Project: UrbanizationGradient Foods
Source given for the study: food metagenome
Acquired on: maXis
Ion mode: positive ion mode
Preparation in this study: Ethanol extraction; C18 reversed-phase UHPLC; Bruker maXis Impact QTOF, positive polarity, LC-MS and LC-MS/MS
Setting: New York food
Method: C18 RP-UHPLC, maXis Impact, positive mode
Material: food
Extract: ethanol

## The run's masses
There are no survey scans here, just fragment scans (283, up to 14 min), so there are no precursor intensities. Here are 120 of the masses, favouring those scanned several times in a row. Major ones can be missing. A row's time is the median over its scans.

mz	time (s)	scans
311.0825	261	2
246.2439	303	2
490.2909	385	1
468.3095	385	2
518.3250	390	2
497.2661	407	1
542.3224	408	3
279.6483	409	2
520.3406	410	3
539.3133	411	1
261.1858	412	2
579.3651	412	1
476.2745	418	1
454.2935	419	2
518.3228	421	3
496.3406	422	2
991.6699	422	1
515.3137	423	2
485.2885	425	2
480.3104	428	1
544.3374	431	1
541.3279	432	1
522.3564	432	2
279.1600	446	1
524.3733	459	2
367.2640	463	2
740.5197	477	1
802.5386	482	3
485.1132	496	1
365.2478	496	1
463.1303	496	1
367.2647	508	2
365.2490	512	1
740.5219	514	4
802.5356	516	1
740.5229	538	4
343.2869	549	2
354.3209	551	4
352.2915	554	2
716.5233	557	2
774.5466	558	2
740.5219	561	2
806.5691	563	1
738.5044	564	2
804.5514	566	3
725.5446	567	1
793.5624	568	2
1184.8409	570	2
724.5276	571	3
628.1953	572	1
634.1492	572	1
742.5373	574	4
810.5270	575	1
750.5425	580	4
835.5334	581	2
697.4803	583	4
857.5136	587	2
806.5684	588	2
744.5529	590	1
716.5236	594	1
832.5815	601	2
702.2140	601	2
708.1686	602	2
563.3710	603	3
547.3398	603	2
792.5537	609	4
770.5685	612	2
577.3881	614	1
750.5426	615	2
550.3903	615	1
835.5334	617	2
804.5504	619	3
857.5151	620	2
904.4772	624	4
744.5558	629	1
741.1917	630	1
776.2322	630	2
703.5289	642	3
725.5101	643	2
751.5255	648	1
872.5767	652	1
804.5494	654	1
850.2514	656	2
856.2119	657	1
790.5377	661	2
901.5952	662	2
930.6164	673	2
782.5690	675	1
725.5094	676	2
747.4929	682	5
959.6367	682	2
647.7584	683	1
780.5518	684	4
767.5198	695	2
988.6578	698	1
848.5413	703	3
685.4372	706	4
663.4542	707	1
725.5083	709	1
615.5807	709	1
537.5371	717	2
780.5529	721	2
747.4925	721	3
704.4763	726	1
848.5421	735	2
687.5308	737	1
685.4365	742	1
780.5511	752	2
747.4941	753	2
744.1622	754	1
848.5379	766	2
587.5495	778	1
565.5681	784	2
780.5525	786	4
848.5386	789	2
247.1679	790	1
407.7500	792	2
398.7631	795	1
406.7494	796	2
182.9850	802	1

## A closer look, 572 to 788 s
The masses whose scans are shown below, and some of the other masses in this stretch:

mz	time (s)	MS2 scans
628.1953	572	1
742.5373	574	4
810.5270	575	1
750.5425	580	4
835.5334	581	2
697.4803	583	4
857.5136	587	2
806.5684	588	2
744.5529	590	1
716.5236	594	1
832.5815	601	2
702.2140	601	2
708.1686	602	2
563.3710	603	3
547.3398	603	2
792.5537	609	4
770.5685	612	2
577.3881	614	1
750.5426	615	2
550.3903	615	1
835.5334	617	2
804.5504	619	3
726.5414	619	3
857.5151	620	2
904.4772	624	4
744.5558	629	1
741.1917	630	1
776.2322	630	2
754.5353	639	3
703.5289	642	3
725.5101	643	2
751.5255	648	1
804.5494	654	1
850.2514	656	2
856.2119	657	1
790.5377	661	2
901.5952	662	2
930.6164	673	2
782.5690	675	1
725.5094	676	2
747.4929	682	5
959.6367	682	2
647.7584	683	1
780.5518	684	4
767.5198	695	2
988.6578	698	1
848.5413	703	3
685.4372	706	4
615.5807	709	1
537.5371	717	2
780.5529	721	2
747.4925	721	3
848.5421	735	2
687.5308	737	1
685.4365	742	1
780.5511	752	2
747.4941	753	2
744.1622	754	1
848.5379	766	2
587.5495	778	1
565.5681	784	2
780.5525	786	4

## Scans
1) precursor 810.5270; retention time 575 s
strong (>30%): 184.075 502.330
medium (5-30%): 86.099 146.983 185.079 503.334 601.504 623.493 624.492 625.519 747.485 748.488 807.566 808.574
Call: The ion is C42H78NNaO10P+. This ion alone may not settle the call.
Fragment ions: 146.983 C2H5NaO4P+

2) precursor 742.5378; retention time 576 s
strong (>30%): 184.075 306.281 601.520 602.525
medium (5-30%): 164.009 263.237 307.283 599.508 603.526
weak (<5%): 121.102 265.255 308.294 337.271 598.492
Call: The ion is C41H77NO8P+. Class: Glycerophospholipids.
Fragment ions: 599.508 C39H67O4+ | 306.281 C20H36NO+ | 265.255 C18H33O+ | 121.102 C9H13+

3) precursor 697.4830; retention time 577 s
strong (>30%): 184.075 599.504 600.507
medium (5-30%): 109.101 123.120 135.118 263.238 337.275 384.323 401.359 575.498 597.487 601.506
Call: Low-mass fragments fit 135.118 C10H15+, 109.101 C8H13+. No formula scored well. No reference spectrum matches.

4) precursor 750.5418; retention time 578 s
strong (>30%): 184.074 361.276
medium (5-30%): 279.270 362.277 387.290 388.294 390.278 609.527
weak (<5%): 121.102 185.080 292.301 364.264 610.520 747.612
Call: The ion is C43H77NO7P+. Class: Glycerophospholipids.
Fragment ions: 390.278 C20H41NO4P+ | 387.290 C25H39O3+ | 361.276 C23H37O3+ | 279.270 C19H35O+

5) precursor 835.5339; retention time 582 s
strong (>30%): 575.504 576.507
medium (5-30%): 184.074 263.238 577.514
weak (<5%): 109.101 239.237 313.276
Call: C43H80O13P+; most likely C43H79O13P as [M+H]+. No structure assigned. Class: Glycerophospholipids.
Fragment ions: 575.504 C37H67O4+ | 263.238 C18H31O+

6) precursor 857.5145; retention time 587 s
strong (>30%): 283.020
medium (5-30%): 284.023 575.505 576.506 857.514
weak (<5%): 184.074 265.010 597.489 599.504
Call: C43H79NaO13P+; most likely C43H79O13P as [M+Na]+. No structure assigned. Class: Glycerophospholipids.
Fragment ions: 857.514 C43H79NaO13P+ precursor | 599.504 C37H68NaO4+ | 283.020 C6H13NaO9P+

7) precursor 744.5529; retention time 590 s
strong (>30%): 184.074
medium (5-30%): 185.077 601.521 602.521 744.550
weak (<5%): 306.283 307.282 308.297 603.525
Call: The ion is C41H79NO8P+. Class: Glycerophospholipids.
Fragment ions: 744.550 C41H79NO8P+ precursor | 602.521 C38H68NO4+ | 601.521 C39H69O4+

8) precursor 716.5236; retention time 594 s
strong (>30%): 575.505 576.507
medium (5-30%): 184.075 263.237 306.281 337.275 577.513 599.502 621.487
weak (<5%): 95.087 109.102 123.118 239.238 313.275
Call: The ion is C39H75NO8P+. Class: Glycerophospholipids.
Fragment ions: 621.487 C34H70O7P+ loss of C5H5NO | 575.505 C37H67O4+ | 337.275 C21H37O3+ | 313.275 C19H37O3+ | 306.281 C20H36NO+ | 239.238 C16H31O+ | 123.118 C9H15+

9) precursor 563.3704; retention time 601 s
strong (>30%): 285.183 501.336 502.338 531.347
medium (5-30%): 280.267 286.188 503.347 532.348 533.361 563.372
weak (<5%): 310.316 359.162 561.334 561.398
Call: Precursor loses CH2O to 533.361, CH4O to 531.347. No formula scored well. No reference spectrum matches.

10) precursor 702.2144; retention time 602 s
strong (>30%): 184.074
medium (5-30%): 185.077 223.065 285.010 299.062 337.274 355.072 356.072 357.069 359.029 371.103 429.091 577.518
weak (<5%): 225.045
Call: Likely siloxane background ion.

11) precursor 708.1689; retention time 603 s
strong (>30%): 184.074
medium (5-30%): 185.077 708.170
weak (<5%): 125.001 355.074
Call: Candidate ion formulas, none certain: C33H30N3O15+ 0.12. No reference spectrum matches.

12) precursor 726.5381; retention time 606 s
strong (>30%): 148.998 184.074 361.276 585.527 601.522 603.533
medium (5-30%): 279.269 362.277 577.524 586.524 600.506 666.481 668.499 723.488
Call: No formula scored well. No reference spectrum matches.

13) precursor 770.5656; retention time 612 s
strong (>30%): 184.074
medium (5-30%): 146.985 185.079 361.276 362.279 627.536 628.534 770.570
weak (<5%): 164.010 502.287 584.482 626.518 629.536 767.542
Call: C43H81NO8P+; most likely C43H80NO8P as [M+H]+. No structure assigned.
Fragment ions: 628.534 C40H70NO4+ | 627.536 C41H71O4+ | 361.276 C23H37O3+ | 146.985 C4H4O4P+

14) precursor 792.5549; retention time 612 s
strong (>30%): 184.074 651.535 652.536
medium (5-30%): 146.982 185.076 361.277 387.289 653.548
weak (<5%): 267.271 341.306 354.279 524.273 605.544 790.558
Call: The ion is C45H79NO8P+. Class: Glycerophospholipids.
Fragment ions: 652.536 C42H70NO4+ | 361.277 C23H37O3+

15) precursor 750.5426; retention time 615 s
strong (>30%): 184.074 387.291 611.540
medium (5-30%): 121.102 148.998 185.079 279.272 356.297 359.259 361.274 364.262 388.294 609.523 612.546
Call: The ion is C43H77NO7P+.
Fragment ions: 387.291 C25H39O3+ | 364.262 C18H39NO4P+ | 359.259 C23H35O3+ | 356.297 C24H38NO+ | 279.272 C19H35O+ | 121.102 C9H13+

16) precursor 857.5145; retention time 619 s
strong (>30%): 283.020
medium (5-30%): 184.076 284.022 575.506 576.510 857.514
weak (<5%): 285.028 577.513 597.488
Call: C43H79NaO13P+; most likely C43H79O13P as [M+Na]+. No structure assigned. Class: Glycerophospholipids.
Fragment ions: 857.514 C43H79NaO13P+ precursor | 283.020 C6H13NaO9P+

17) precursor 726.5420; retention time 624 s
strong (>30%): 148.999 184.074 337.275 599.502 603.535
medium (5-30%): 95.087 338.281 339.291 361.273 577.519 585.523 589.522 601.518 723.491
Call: Tentative composition C41H77NO7P+. Class: Glycerophospholipids.
Fragment ions: 589.522 C38H69O4+ | 339.291 C21H39O3+ | 337.275 C21H37O3+ | 95.087 C7H11+

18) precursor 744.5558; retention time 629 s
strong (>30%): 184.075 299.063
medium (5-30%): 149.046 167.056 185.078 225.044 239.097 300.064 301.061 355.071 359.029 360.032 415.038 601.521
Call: The ion is C41H79NO8P+. Class: Glycerophospholipids.
Fragment ions: 601.521 C39H69O4+ | 239.097 C15H13NO2+• | 149.046 C5H9O5+

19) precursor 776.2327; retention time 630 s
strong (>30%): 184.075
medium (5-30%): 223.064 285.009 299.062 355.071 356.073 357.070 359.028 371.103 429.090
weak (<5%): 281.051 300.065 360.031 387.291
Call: Likely siloxane background ion. This scan alone may not settle the call.

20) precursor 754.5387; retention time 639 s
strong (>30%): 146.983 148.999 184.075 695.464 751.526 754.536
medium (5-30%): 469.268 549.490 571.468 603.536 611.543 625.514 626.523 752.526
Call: Candidate ion formulas, none certain: C40H78NNaO8P+ 0.16. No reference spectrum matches. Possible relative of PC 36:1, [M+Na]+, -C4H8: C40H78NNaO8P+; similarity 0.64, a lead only.

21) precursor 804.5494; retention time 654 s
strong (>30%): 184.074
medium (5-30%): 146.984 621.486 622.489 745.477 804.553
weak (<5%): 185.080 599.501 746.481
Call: The ion is C44H80NNaO8P+. Class: Glycerophospholipids.

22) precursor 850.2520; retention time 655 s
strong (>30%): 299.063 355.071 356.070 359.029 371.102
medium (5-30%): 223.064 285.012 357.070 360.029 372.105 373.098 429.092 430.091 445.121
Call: Likely siloxane background ion.

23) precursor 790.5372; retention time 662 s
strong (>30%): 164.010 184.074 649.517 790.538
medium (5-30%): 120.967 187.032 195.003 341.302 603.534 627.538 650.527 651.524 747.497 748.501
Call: Tentative composition C45H77NO8P+.
Fragment ions: 790.538 C45H77NO8P+ precursor | 747.497 C43H72O8P+ loss of C2H5N | 627.538 C41H71O4+

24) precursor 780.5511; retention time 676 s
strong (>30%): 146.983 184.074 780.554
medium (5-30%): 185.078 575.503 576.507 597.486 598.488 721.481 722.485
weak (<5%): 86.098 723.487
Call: Tentative composition C42H80NNaO8P+. Class: Glycerophospholipids.
Fragment ions: 780.554 C42H80NNaO8P+ precursor | 721.481 C39H71NaO8P+ loss of C3H9N | 575.503 C35H68NaO4+ | 146.983 C2H5NaO4P+

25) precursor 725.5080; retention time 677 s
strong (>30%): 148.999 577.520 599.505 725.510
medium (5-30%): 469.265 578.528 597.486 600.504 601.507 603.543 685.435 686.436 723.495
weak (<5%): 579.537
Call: C39H75NaO8P+; most likely C39H75O8P as [M+Na]+. No structure assigned. Class: Glycerophospholipids.
Fragment ions: 725.510 C39H75NaO8P+ precursor | 599.505 C37H68NaO4+ | 577.520 C35H70NaO4+ | 148.999 C2H7NaO4P+

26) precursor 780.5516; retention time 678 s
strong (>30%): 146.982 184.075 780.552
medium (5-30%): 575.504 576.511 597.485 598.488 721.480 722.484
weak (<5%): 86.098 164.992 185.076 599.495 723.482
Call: Tentative composition C42H80NNaO8P+. Class: Glycerophospholipids.
Fragment ions: 780.552 C42H80NNaO8P+ precursor | 721.480 C39H71NaO8P+ loss of C3H9N | 575.504 C35H68NaO4+ | 146.982 C2H5NaO4P+

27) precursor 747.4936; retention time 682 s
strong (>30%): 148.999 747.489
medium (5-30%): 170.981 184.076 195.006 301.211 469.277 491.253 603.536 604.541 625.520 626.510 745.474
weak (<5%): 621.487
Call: Candidate ion formulas, none certain: C38H72N2O10P+ 0.18. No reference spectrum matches.

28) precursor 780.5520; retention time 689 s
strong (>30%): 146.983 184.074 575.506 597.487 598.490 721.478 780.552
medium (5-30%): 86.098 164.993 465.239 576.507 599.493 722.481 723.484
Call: C42H80NNaO8P+; most likely C42H80NO8P as [M+Na]+. No structure assigned. Class: Glycerophospholipids.
Fragment ions: 780.552 C42H80NNaO8P+ precursor | 465.239 C23H39NaO6P+ | 164.993 C2H7NaO5P+ | 146.983 C2H5NaO4P+ | 86.098 C5H12N+

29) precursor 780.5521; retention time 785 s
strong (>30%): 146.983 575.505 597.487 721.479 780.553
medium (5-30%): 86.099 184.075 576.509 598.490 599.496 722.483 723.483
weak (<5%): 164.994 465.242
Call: The ion is C42H80NNaO8P+. Class: Glycerophospholipids.
Fragment ions: 780.553 C42H80NNaO8P+ precursor | 721.479 C39H71NaO8P+ loss of C3H9N | 465.242 C23H39NaO6P+ | 164.994 C2H7NaO5P+ | 146.983 C2H5NaO4P+

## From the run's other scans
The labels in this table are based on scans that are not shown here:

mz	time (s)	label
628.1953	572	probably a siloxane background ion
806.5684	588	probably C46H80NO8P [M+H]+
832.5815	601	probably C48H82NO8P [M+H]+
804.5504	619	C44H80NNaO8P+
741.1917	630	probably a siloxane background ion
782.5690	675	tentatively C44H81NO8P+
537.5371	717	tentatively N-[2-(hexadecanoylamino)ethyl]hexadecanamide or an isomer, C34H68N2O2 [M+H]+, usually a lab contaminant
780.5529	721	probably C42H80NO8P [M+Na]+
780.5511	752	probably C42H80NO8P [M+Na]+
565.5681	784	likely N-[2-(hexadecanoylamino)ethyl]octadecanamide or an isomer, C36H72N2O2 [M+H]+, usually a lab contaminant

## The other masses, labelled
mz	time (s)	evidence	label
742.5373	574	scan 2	C41H77NO8P+
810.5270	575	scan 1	probably C42H78NNaO10P+
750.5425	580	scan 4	C43H77NO7P+
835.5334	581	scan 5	probably C43H79O13P [M+H]+
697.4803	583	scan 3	unlabelled
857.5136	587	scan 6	probably C43H79O13P [M+Na]+
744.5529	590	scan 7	C41H79NO8P+
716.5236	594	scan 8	C39H75NO8P+
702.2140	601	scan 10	probably a siloxane background ion
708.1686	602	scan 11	unlabelled
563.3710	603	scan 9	unlabelled
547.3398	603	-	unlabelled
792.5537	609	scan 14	C45H79NO8P+
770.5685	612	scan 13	probably C43H80NO8P [M+H]+
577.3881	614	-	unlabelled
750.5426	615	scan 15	C43H77NO7P+
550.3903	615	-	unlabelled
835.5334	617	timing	probably [M+H]+ of the molecule that gives 857.5151 (C43H79O13P)
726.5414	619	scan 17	tentatively C41H77NO7P+
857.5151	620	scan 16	probably C43H79O13P [M+Na]+
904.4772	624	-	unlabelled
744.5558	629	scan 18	C41H79NO8P+
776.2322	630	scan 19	probably a siloxane background ion
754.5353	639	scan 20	unlabelled
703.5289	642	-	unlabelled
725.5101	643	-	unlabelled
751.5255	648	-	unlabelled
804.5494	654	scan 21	C44H80NNaO8P+
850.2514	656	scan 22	probably a siloxane background ion
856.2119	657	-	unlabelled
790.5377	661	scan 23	tentatively C45H77NO8P+
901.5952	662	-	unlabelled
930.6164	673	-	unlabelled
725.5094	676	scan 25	probably C39H75O8P [M+Na]+
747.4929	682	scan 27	unlabelled
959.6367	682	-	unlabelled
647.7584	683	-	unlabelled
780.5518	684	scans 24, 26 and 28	probably C42H80NO8P [M+Na]+
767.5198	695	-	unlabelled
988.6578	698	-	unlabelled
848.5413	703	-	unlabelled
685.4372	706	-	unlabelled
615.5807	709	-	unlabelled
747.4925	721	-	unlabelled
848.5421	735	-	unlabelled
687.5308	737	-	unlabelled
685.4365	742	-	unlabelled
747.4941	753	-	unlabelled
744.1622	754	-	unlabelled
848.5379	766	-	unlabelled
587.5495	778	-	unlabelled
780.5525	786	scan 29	C42H80NNaO8P+

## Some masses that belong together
- At 620 s, 2 masses probably come from one molecule, C43H79O13P: 857.5151 [M+Na]+ and 835.5334 [M+H]+.